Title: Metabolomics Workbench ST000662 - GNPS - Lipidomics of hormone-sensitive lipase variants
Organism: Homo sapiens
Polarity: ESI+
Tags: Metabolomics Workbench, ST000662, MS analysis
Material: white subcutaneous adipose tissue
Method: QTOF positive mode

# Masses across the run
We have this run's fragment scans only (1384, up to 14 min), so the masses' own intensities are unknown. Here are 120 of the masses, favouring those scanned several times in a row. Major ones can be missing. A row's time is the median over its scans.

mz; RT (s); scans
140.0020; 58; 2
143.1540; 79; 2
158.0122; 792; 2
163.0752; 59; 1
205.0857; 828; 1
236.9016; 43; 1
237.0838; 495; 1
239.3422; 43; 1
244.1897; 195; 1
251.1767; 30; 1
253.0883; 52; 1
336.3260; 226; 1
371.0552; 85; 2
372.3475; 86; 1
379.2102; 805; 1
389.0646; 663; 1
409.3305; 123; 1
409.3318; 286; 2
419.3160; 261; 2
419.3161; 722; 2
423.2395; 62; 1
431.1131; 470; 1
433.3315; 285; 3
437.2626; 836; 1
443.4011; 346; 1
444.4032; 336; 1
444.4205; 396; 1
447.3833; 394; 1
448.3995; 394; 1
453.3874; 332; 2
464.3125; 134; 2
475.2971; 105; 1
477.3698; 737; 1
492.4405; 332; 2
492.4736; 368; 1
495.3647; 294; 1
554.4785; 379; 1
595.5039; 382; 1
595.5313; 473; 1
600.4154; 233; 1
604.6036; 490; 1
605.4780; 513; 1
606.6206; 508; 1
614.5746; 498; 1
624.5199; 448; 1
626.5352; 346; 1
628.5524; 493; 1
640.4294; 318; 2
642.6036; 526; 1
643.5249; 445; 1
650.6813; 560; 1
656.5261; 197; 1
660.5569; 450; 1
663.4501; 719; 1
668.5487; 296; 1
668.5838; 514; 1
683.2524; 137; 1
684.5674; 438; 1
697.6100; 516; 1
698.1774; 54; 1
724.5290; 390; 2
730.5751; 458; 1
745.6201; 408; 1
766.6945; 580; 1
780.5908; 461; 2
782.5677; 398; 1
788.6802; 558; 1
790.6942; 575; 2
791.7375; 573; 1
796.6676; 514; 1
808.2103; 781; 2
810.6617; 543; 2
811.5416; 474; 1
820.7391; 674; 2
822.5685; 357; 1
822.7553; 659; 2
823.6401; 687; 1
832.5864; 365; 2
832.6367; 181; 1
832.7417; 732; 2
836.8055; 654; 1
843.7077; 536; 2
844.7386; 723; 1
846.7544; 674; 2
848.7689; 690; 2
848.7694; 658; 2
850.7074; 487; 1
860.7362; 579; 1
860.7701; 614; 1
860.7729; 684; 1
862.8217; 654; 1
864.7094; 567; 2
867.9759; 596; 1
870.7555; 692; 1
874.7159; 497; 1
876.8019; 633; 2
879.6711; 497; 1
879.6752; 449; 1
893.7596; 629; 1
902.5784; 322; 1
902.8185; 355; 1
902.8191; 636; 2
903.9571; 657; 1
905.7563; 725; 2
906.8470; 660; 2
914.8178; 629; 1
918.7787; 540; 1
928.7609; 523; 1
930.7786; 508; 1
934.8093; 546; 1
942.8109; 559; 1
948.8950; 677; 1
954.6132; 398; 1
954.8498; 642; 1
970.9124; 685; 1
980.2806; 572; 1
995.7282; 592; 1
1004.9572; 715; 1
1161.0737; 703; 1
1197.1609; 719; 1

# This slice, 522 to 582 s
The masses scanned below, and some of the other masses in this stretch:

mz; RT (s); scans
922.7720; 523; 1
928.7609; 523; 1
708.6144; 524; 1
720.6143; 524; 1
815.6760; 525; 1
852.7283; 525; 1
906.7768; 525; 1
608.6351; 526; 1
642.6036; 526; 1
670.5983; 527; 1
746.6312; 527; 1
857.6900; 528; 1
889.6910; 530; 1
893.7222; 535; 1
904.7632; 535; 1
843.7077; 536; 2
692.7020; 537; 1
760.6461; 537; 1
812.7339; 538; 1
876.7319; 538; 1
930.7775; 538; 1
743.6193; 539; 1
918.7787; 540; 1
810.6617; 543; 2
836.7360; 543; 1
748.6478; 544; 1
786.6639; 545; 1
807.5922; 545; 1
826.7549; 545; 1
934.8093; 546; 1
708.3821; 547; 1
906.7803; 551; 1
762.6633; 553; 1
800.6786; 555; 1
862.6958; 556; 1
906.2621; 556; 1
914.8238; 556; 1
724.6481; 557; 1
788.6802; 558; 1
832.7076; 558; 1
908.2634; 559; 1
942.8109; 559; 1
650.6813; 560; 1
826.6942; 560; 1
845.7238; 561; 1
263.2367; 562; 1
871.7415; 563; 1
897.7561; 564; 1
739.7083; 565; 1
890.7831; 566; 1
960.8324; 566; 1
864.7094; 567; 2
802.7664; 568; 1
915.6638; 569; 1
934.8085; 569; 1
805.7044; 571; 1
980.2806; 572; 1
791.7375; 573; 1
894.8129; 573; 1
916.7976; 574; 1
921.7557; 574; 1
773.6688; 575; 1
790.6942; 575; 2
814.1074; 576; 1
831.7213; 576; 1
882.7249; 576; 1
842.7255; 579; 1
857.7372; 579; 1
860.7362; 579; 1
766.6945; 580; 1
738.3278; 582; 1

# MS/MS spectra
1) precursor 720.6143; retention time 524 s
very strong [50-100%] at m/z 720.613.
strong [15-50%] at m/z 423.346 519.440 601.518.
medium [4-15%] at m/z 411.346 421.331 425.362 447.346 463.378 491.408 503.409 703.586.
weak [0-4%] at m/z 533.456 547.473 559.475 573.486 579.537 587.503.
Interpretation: Level 3: TG 41:3 | C44H78O6 | [M+NH4]+.
Peak formulas, by exact mass:
  720.613 precursor
  703.586 C44H79O6+ (loss of NH3)
  601.518 C39H69O4+
  587.503 C38H67O4+
  579.537 C37H71O4+
  573.486 C37H65O4+
  559.475 C36H63O4+
  547.473 C35H63O4+
  533.456 C34H61O4+
  519.440 C33H59O4+
  503.409 C32H55O4+
  491.408 C31H55O4+
  463.378 C29H51O4+
  447.346 C28H47O4+
  425.362 C26H49O4+
  423.346 C26H47O4+
  421.331 C26H45O4+
  411.346 C25H47O4+

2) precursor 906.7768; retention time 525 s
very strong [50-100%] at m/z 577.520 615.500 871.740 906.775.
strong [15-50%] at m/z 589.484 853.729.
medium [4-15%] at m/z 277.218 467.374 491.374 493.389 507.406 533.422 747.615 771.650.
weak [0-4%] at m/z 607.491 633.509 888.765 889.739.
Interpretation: Ion formula probably C55H104NO8+.
Peak formulas, by exact mass:
  906.775 precursor
  888.765 C55H102NO7+ (loss of H2O)
  871.740 C55H99O7+ (loss of H2O + NH3)
  853.729 C55H97O6+ (loss of 2 H2O + NH3)
  747.615 C46H83O7+
  633.509 C39H69O6+
  607.491 C37H67O6+
  589.484 C37H65O5+
  577.520 C37H69O4+
  533.422 C33H57O5+
  507.406 C31H55O5+
  493.389 C30H53O5+
  491.374 C30H51O5+
  467.374 C28H51O5+
  277.218 C18H29O2+

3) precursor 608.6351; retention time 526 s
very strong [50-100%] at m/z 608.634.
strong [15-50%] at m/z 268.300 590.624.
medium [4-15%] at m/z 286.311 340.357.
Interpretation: Ion C40H82NO2+, likely [M+H]+ of C40H81NO2; structure open. Confidence 1.00. Likely class: Fatty Acyls.
Peak formulas, by exact mass:
  608.634 precursor
  590.624 C40H80NO+ (loss of H2O)
  340.357 C22H46NO+
  286.311 C18H40NO+
  268.300 C18H38N+

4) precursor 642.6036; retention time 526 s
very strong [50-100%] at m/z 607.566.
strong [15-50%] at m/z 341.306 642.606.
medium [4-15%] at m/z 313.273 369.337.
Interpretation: The fragments point to diacylglycerol: DG 18:0_18:0, C39H76O5, [M+NH4]+. The spectrum gives chain length, not branching or attachment site.
Peak formulas, by exact mass:
  642.606 precursor
  607.566 C39H75O4+ (loss of H2O + NH3)
  369.337 C23H45O3+
  341.306 C21H41O3+
  313.273 C19H37O3+

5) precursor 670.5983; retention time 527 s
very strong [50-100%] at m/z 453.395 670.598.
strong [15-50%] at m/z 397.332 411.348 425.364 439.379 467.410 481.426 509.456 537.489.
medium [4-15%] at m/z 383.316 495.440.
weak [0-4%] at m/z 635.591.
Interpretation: [M+NH4]+ of TG 37:0, C40H76O6 (rule-based lipid annotation). Sum composition; the individual chains are not resolved.
Peak formulas, by exact mass:
  670.598 precursor
  537.489 C34H65O4+
  509.456 C32H61O4+
  495.440 C31H59O4+
  481.426 C30H57O4+
  467.410 C29H55O4+
  453.395 C28H53O4+
  439.379 C27H51O4+
  425.364 C26H49O4+
  411.348 C25H47O4+
  397.332 C24H45O4+
  383.316 C23H43O4+

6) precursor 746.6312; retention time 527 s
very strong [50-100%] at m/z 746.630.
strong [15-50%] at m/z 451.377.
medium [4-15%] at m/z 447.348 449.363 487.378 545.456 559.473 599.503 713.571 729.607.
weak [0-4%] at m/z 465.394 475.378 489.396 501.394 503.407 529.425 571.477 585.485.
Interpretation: triacylglycerol; TG 43:4; C46H80O6; [M+NH4]+.
Peak formulas, by exact mass:
  746.630 precursor
  729.607 C46H81O6+ (loss of NH3)
  599.503 C39H67O4+
  585.485 C38H65O4+
  571.477 C37H63O4+
  559.473 C36H63O4+
  545.456 C35H61O4+
  529.425 C34H57O4+
  503.407 C32H55O4+
  501.394 C32H53O4+
  489.396 C31H53O4+
  487.378 C31H51O4+
  475.378 C30H51O4+
  465.394 C29H53O4+
  451.377 C28H51O4+
  449.363 C28H49O4+
  447.348 C28H47O4+

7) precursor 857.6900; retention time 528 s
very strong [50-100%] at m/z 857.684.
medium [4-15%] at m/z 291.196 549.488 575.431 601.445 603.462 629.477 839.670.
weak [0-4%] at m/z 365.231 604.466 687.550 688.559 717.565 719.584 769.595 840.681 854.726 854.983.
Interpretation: Ion formula probably C51H94NaO8+.
Peak formulas, by exact mass:
  857.684 precursor
  840.681 C51H93NaO7+•
  839.670 C51H92NaO7+ (loss of H2O)
  769.595 C46H82NaO7+ (loss of C5H12O)
  687.550 C41H76NaO6+
  629.477 C37H66NaO6+
  601.445 C35H62NaO6+
  291.196 C18H27O3+

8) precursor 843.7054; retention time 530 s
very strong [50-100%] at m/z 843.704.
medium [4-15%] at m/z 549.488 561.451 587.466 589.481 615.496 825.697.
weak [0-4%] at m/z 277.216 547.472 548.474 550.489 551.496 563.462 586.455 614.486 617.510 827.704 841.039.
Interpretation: Ion formula probably C51H96NaO7+.
Peak formulas, by exact mass:
  843.704 precursor
  825.697 C51H94NaO6+ (loss of H2O)
  615.496 C37H68NaO5+
  614.486 C37H67NaO5+•
  587.466 C35H64NaO5+
  563.462 C33H64NaO5+
  277.216 C18H29O2+

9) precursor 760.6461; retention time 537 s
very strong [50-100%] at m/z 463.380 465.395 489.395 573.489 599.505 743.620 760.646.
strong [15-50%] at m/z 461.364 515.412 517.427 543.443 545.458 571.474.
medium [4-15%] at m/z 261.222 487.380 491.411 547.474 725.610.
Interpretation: Lipid: TG 44:4 (C47H82O6, [M+NH4]+).
Peak formulas, by exact mass:
  760.646 precursor
  743.620 C47H83O6+ (loss of NH3)
  725.610 C47H81O5+ (loss of H2O + NH3)
  599.505 C39H67O4+
  573.489 C37H65O4+
  571.474 C37H63O4+
  547.474 C35H63O4+
  545.458 C35H61O4+
  543.443 C35H59O4+
  517.427 C33H57O4+
  515.412 C33H55O4+
  491.411 C31H55O4+
  489.395 C31H53O4+
  487.380 C31H51O4+
  465.395 C29H53O4+
  463.380 C29H51O4+
  461.364 C29H49O4+
  261.222 C18H29O+

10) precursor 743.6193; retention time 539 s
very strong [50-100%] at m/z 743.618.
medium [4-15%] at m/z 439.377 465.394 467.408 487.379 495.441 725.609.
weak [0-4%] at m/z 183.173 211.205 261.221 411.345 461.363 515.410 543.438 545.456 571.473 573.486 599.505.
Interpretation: Comes out with scan 9, and the two masses fit one molecule, C47H82O6, as [M+NH4]+ there and [M+H]+ here. The ion is then C47H83O6+.
Peak formulas, by exact mass:
  743.618 precursor
  725.609 C47H81O5+ (loss of H2O)
  599.505 C39H67O4+
  573.486 C37H65O4+
  571.473 C37H63O4+
  545.456 C35H61O4+
  543.438 C35H59O4+
  515.410 C33H55O4+
  495.441 C31H59O4+
  487.379 C31H51O4+
  467.408 C29H55O4+
  465.394 C29H53O4+
  461.363 C29H49O4+
  439.377 C27H51O4+
  411.345 C25H47O4+
  261.221 C18H29O+
  211.205 C14H27O+

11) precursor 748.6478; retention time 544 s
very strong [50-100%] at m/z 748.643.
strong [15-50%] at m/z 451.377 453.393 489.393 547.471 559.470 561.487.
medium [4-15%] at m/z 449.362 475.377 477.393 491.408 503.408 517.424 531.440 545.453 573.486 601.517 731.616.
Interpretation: [M+NH4]+ of TG 43:3, C46H82O6 (rule-based lipid annotation). Only the total of carbons and double bonds is known.
Peak formulas, by exact mass:
  748.643 precursor
  731.616 C46H83O6+ (loss of NH3)
  601.517 C39H69O4+
  573.486 C37H65O4+
  561.487 C36H65O4+
  559.470 C36H63O4+
  547.471 C35H63O4+
  545.453 C35H61O4+
  531.440 C34H59O4+
  517.424 C33H57O4+
  503.408 C32H55O4+
  491.408 C31H55O4+
  489.393 C31H53O4+
  477.393 C30H53O4+
  475.377 C30H51O4+
  453.393 C28H53O4+
  451.377 C28H51O4+
  449.362 C28H49O4+

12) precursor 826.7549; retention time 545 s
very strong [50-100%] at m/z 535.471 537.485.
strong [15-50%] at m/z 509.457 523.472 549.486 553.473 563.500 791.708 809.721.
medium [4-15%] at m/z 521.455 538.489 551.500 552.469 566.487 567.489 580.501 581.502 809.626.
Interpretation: Ion formula probably C50H100NO7+.
Peak formulas, by exact mass:
  809.721 C50H97O7+ (loss of NH3)
  791.708 C50H95O6+ (loss of H2O + NH3)
  551.500 C35H67O4+
  537.485 C34H65O4+
  523.472 C33H63O4+
  509.457 C32H61O4+

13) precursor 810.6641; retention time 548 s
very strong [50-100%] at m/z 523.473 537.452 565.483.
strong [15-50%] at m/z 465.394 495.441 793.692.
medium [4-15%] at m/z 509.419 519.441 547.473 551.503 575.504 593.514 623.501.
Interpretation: Level 3: TG 48:7 | C51H84O6 | [M+NH4]+.
Peak formulas, by exact mass:
  623.501 C41H67O4+
  593.514 C37H69O5+
  575.504 C37H67O4+
  565.483 C35H65O5+
  551.503 C35H67O4+
  547.473 C35H63O4+
  537.452 C33H61O5+
  523.473 C33H63O4+
  519.441 C33H59O4+
  509.419 C31H57O5+
  495.441 C31H59O4+
  465.394 C29H53O4+

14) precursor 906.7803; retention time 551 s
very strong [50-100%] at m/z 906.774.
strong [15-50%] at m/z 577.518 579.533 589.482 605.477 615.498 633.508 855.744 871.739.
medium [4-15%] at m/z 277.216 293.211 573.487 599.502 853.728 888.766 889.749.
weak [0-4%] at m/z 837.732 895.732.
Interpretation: Ion formula probably C55H104NO8+. Confidence 0.76.
Peak formulas, by exact mass:
  906.774 precursor
  889.749 C55H101O8+ (loss of NH3)
  888.766 C55H102NO7+ (loss of H2O)
  871.739 C55H99O7+ (loss of H2O + NH3)
  853.728 C55H97O6+ (loss of 2 H2O + NH3)
  633.508 C39H69O6+
  605.477 C37H65O6+
  589.482 C37H65O5+
  579.533 C37H71O4+
  577.518 C37H69O4+
  573.487 C37H65O4+
  293.211 C18H29O3+
  277.216 C18H29O2+

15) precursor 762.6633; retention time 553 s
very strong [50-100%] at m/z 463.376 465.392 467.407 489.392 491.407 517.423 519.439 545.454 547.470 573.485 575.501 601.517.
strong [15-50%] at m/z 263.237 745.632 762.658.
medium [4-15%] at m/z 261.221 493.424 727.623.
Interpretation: Level 3: TG 44:3 | C47H84O6 | [M+NH4]+.
Peak formulas, by exact mass:
  762.658 precursor
  745.632 C47H85O6+ (loss of NH3)
  727.623 C47H83O5+ (loss of H2O + NH3)
  601.517 C39H69O4+
  575.501 C37H67O4+
  573.485 C37H65O4+
  547.470 C35H63O4+
  545.454 C35H61O4+
  519.439 C33H59O4+
  517.423 C33H57O4+
  493.424 C31H57O4+
  491.407 C31H55O4+
  489.392 C31H53O4+
  467.407 C29H55O4+
  465.392 C29H53O4+
  463.376 C29H51O4+
  263.237 C18H31O+
  261.221 C18H29O+

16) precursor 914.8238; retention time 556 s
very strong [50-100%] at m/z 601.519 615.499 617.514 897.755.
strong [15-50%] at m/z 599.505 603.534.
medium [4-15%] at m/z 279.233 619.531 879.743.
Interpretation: Ion formula probably C58H108NO6+. Confidence 0.60.
Peak formulas, by exact mass:
  619.531 C39H71O5+
  617.514 C39H69O5+
  615.499 C39H67O5+
  603.534 C39H71O4+
  601.519 C39H69O4+
  599.505 C39H67O4+
  279.233 C18H31O2+

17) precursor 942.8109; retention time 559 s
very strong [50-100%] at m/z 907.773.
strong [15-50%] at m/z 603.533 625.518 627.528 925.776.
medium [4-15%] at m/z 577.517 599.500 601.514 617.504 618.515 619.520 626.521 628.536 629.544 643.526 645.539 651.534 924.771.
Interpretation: Ion C59H108NO7+, likely [M+NH4]+ of C59H104O7; structure open. Confidence 0.71.
Peak formulas, by exact mass:
  907.773 C59H103O6+ (loss of H2O + NH3)
  643.526 C41H71O5+
  625.518 C41H69O4+
  603.533 C39H71O4+
  599.500 C39H67O4+
  577.517 C37H69O4+

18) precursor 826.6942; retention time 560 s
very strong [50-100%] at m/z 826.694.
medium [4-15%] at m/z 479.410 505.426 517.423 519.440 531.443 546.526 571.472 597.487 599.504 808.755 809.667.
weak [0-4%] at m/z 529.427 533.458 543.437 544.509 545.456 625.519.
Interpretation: Ion formula probably C52H92NO6+. Confidence 0.76. Likely class: Glycerolipids.
Peak formulas, by exact mass:
  826.694 precursor
  809.667 C52H89O6+ (loss of NH3)
  625.519 C41H69O4+
  599.504 C39H67O4+
  597.487 C39H65O4+
  571.472 C37H63O4+
  546.526 C36H68NO2+
  545.456 C35H61O4+
  544.509 C36H66NO2+
  533.458 C34H61O4+
  531.443 C34H59O4+
  529.427 C34H57O4+
  519.440 C33H59O4+
  517.423 C33H57O4+
  505.426 C32H57O4+
  479.410 C30H55O4+

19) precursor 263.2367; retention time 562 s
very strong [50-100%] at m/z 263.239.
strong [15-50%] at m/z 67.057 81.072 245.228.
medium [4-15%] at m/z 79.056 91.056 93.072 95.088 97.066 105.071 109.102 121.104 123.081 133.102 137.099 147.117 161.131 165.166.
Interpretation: Small ions: 147.117 C11H15+, 133.102 C10H13+, 123.081 C8H11O+, 109.102 C8H13+, 105.071 C8H9+, 97.066 C6H9O+.

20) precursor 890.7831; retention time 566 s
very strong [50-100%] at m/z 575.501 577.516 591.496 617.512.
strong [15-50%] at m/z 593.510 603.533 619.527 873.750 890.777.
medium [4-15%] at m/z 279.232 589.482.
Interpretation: Ion formula probably C55H104NO7+.
Peak formulas, by exact mass:
  890.777 precursor
  873.750 C55H101O7+ (loss of NH3)
  619.527 C39H71O5+
  617.512 C39H69O5+
  603.533 C39H71O4+
  593.510 C37H69O5+
  591.496 C37H67O5+
  589.482 C37H65O5+
  577.516 C37H69O4+
  575.501 C37H67O4+
  279.232 C18H31O2+

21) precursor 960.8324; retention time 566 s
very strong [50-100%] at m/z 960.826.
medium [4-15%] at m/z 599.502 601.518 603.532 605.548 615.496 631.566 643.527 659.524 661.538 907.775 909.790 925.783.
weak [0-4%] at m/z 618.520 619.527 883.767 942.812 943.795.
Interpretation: Ion formula probably C59H110NO8+. Confidence 0.87. Likely class: Glycerolipids.
Peak formulas, by exact mass:
  960.826 precursor
  943.795 C59H107O8+ (loss of NH3)
  942.812 C59H108NO7+ (loss of H2O)
  925.783 C59H105O7+ (loss of H2O + NH3)
  907.775 C59H103O6+ (loss of 2 H2O + NH3)
  883.767 C56H101NO6+•
  661.538 C41H73O6+
  659.524 C41H71O6+
  643.527 C41H71O5+
  631.566 C41H75O4+
  619.527 C39H71O5+
  618.520 C39H70O5+•
  615.496 C39H67O5+
  605.548 C39H73O4+
  603.532 C39H71O4+
  601.518 C39H69O4+
  599.502 C39H67O4+

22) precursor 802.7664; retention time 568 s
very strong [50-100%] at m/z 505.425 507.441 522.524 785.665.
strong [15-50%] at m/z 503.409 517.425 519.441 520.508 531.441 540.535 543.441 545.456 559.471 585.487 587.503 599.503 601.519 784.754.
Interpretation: Ion formula probably C52H100NO4+. A better scan would help confirm this.

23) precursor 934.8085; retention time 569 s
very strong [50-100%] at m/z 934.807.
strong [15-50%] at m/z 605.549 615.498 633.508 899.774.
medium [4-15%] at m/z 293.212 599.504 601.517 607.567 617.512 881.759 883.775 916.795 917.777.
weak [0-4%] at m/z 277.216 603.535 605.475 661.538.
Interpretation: Ion formula probably C57H108NO8+.
Peak formulas, by exact mass:
  934.807 precursor
  917.777 C57H105O8+ (loss of NH3)
  916.795 C57H106NO7+ (loss of H2O)
  899.774 C57H103O7+ (loss of H2O + NH3)
  881.759 C57H101O6+ (loss of 2 H2O + NH3)
  661.538 C41H73O6+
  633.508 C39H69O6+
  617.512 C39H69O5+
  607.567 C39H75O4+
  605.549 C39H73O4+
  605.475 C37H65O6+
  603.535 C39H71O4+
  601.517 C39H69O4+
  293.212 C18H29O3+
  277.216 C18H29O2+

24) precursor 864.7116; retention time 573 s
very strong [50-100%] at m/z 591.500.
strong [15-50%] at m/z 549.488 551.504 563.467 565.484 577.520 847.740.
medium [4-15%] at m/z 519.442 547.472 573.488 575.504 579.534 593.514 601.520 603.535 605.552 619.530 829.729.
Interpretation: Ion formula probably C55H94NO6+.
Peak formulas, by exact mass:
  619.530 C39H71O5+
  605.552 C39H73O4+
  603.535 C39H71O4+
  601.520 C39H69O4+
  593.514 C37H69O5+
  591.500 C37H67O5+
  579.534 C37H71O4+
  577.520 C37H69O4+
  575.504 C37H67O4+
  573.488 C37H65O4+
  565.484 C35H65O5+
  563.467 C35H63O5+
  551.504 C35H67O4+
  549.488 C35H65O4+
  547.472 C35H63O4+
  519.442 C33H59O4+

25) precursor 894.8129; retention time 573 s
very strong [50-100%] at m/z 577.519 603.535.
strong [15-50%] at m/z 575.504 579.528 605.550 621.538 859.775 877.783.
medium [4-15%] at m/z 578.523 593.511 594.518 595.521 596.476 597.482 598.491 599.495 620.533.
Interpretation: Ion formula probably C55H108NO7+.
Peak formulas, by exact mass:
  877.783 C55H105O7+ (loss of NH3)
  859.775 C55H103O6+ (loss of H2O + NH3)
  621.538 C38H71NO5+•
  605.550 C39H73O4+
  593.511 C37H69O5+
  577.519 C37H69O4+

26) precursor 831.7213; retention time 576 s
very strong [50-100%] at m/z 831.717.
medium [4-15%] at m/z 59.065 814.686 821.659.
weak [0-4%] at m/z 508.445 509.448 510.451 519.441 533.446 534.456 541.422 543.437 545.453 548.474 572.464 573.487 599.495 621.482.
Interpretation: Ion formula C51H95N2O6+; adduct and structure open. Another ion of the same compound would help confirm this.

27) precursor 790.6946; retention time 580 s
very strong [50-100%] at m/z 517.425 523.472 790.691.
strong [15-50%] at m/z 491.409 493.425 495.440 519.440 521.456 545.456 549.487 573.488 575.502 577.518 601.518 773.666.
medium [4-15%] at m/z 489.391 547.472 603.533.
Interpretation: Lipid: TG 46:3 (C49H88O6, [M+NH4]+).
Peak formulas, by exact mass:
  790.691 precursor
  773.666 C49H89O6+ (loss of NH3)
  603.533 C39H71O4+
  601.518 C39H69O4+
  577.518 C37H69O4+
  575.502 C37H67O4+
  573.488 C37H65O4+
  549.487 C35H65O4+
  547.472 C35H63O4+
  545.456 C35H61O4+
  523.472 C33H63O4+
  521.456 C33H61O4+
  519.440 C33H59O4+
  517.425 C33H57O4+
  495.440 C31H59O4+
  493.425 C31H57O4+
  491.409 C31H55O4+
  489.391 C31H53O4+

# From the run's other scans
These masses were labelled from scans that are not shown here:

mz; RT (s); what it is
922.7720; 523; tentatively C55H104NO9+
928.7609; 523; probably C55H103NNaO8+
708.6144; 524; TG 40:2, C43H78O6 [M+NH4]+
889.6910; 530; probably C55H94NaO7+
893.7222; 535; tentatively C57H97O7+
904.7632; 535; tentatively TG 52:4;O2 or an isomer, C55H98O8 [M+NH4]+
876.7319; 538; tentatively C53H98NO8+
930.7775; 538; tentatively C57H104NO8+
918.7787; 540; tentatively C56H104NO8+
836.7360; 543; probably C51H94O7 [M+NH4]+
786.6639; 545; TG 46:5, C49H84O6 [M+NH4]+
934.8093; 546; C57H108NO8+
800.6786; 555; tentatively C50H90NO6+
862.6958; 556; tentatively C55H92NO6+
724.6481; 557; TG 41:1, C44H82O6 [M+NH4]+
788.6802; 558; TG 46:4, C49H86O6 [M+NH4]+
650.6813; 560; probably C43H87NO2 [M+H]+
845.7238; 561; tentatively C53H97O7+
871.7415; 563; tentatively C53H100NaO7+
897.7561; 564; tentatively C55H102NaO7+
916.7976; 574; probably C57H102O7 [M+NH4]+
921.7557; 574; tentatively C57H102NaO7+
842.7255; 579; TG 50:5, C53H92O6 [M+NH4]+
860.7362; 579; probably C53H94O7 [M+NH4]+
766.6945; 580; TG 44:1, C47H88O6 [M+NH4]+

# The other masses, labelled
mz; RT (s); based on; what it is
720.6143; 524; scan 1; TG 41:3, C44H78O6 [M+NH4]+
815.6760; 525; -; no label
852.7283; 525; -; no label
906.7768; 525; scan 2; tentatively C55H104NO8+
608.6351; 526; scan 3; probably C40H81NO2 [M+H]+
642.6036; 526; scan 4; DG 18:0_18:0, C39H76O5 [M+NH4]+
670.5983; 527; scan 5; TG 37:0, C40H76O6 [M+NH4]+
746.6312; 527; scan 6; TG 43:4, C46H80O6 [M+NH4]+
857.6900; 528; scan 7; tentatively C51H94NaO8+
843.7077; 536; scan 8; tentatively C51H96NaO7+
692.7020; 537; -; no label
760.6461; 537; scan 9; TG 44:4, C47H82O6 [M+NH4]+
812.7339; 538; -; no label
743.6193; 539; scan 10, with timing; probably [M+H]+ of the molecule that gives 760.6461 (TG 44:4)
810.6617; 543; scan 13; TG 48:7, C51H84O6 [M+NH4]+
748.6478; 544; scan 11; TG 43:3, C46H82O6 [M+NH4]+
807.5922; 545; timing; probably [M+K]+ of the molecule that gives 786.6639 (TG 46:5)
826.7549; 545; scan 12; tentatively C50H100NO7+
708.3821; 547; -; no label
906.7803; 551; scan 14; tentatively C55H104NO8+
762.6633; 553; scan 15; TG 44:3, C47H84O6 [M+NH4]+
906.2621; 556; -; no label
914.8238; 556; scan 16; tentatively C58H108NO6+
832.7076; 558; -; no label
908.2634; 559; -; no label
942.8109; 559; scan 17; probably C59H104O7 [M+NH4]+
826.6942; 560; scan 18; tentatively C52H92NO6+
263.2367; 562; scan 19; no label
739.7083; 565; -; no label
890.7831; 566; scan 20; tentatively C55H104NO7+
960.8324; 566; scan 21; tentatively C59H110NO8+
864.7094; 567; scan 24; tentatively C55H94NO6+
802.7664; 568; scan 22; tentatively C52H100NO4+
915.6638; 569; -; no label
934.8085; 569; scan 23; tentatively C57H108NO8+
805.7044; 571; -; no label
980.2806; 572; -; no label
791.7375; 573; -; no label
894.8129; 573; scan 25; tentatively C55H108NO7+
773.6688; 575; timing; probably [M+H]+ of the molecule that gives 790.6942 (TG 46:3)
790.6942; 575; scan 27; TG 46:3, C49H88O6 [M+NH4]+
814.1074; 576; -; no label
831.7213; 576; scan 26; probably C51H95N2O6+
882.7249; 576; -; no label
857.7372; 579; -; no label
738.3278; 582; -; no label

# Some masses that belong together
- At 537 s, 2 masses probably come from one molecule, TG 44:4 (C47H82O6): 760.6461 [M+NH4]+ and 743.6193 [M+H]+.
- At 545 s, 2 masses probably come from one molecule, TG 46:5 (C49H84O6): 786.6639 [M+NH4]+ and 807.5922 [M+K]+.
- At 575 s, 2 masses probably come from one molecule, TG 46:3 (C49H88O6): 790.6942 [M+NH4]+ and 773.6688 [M+H]+.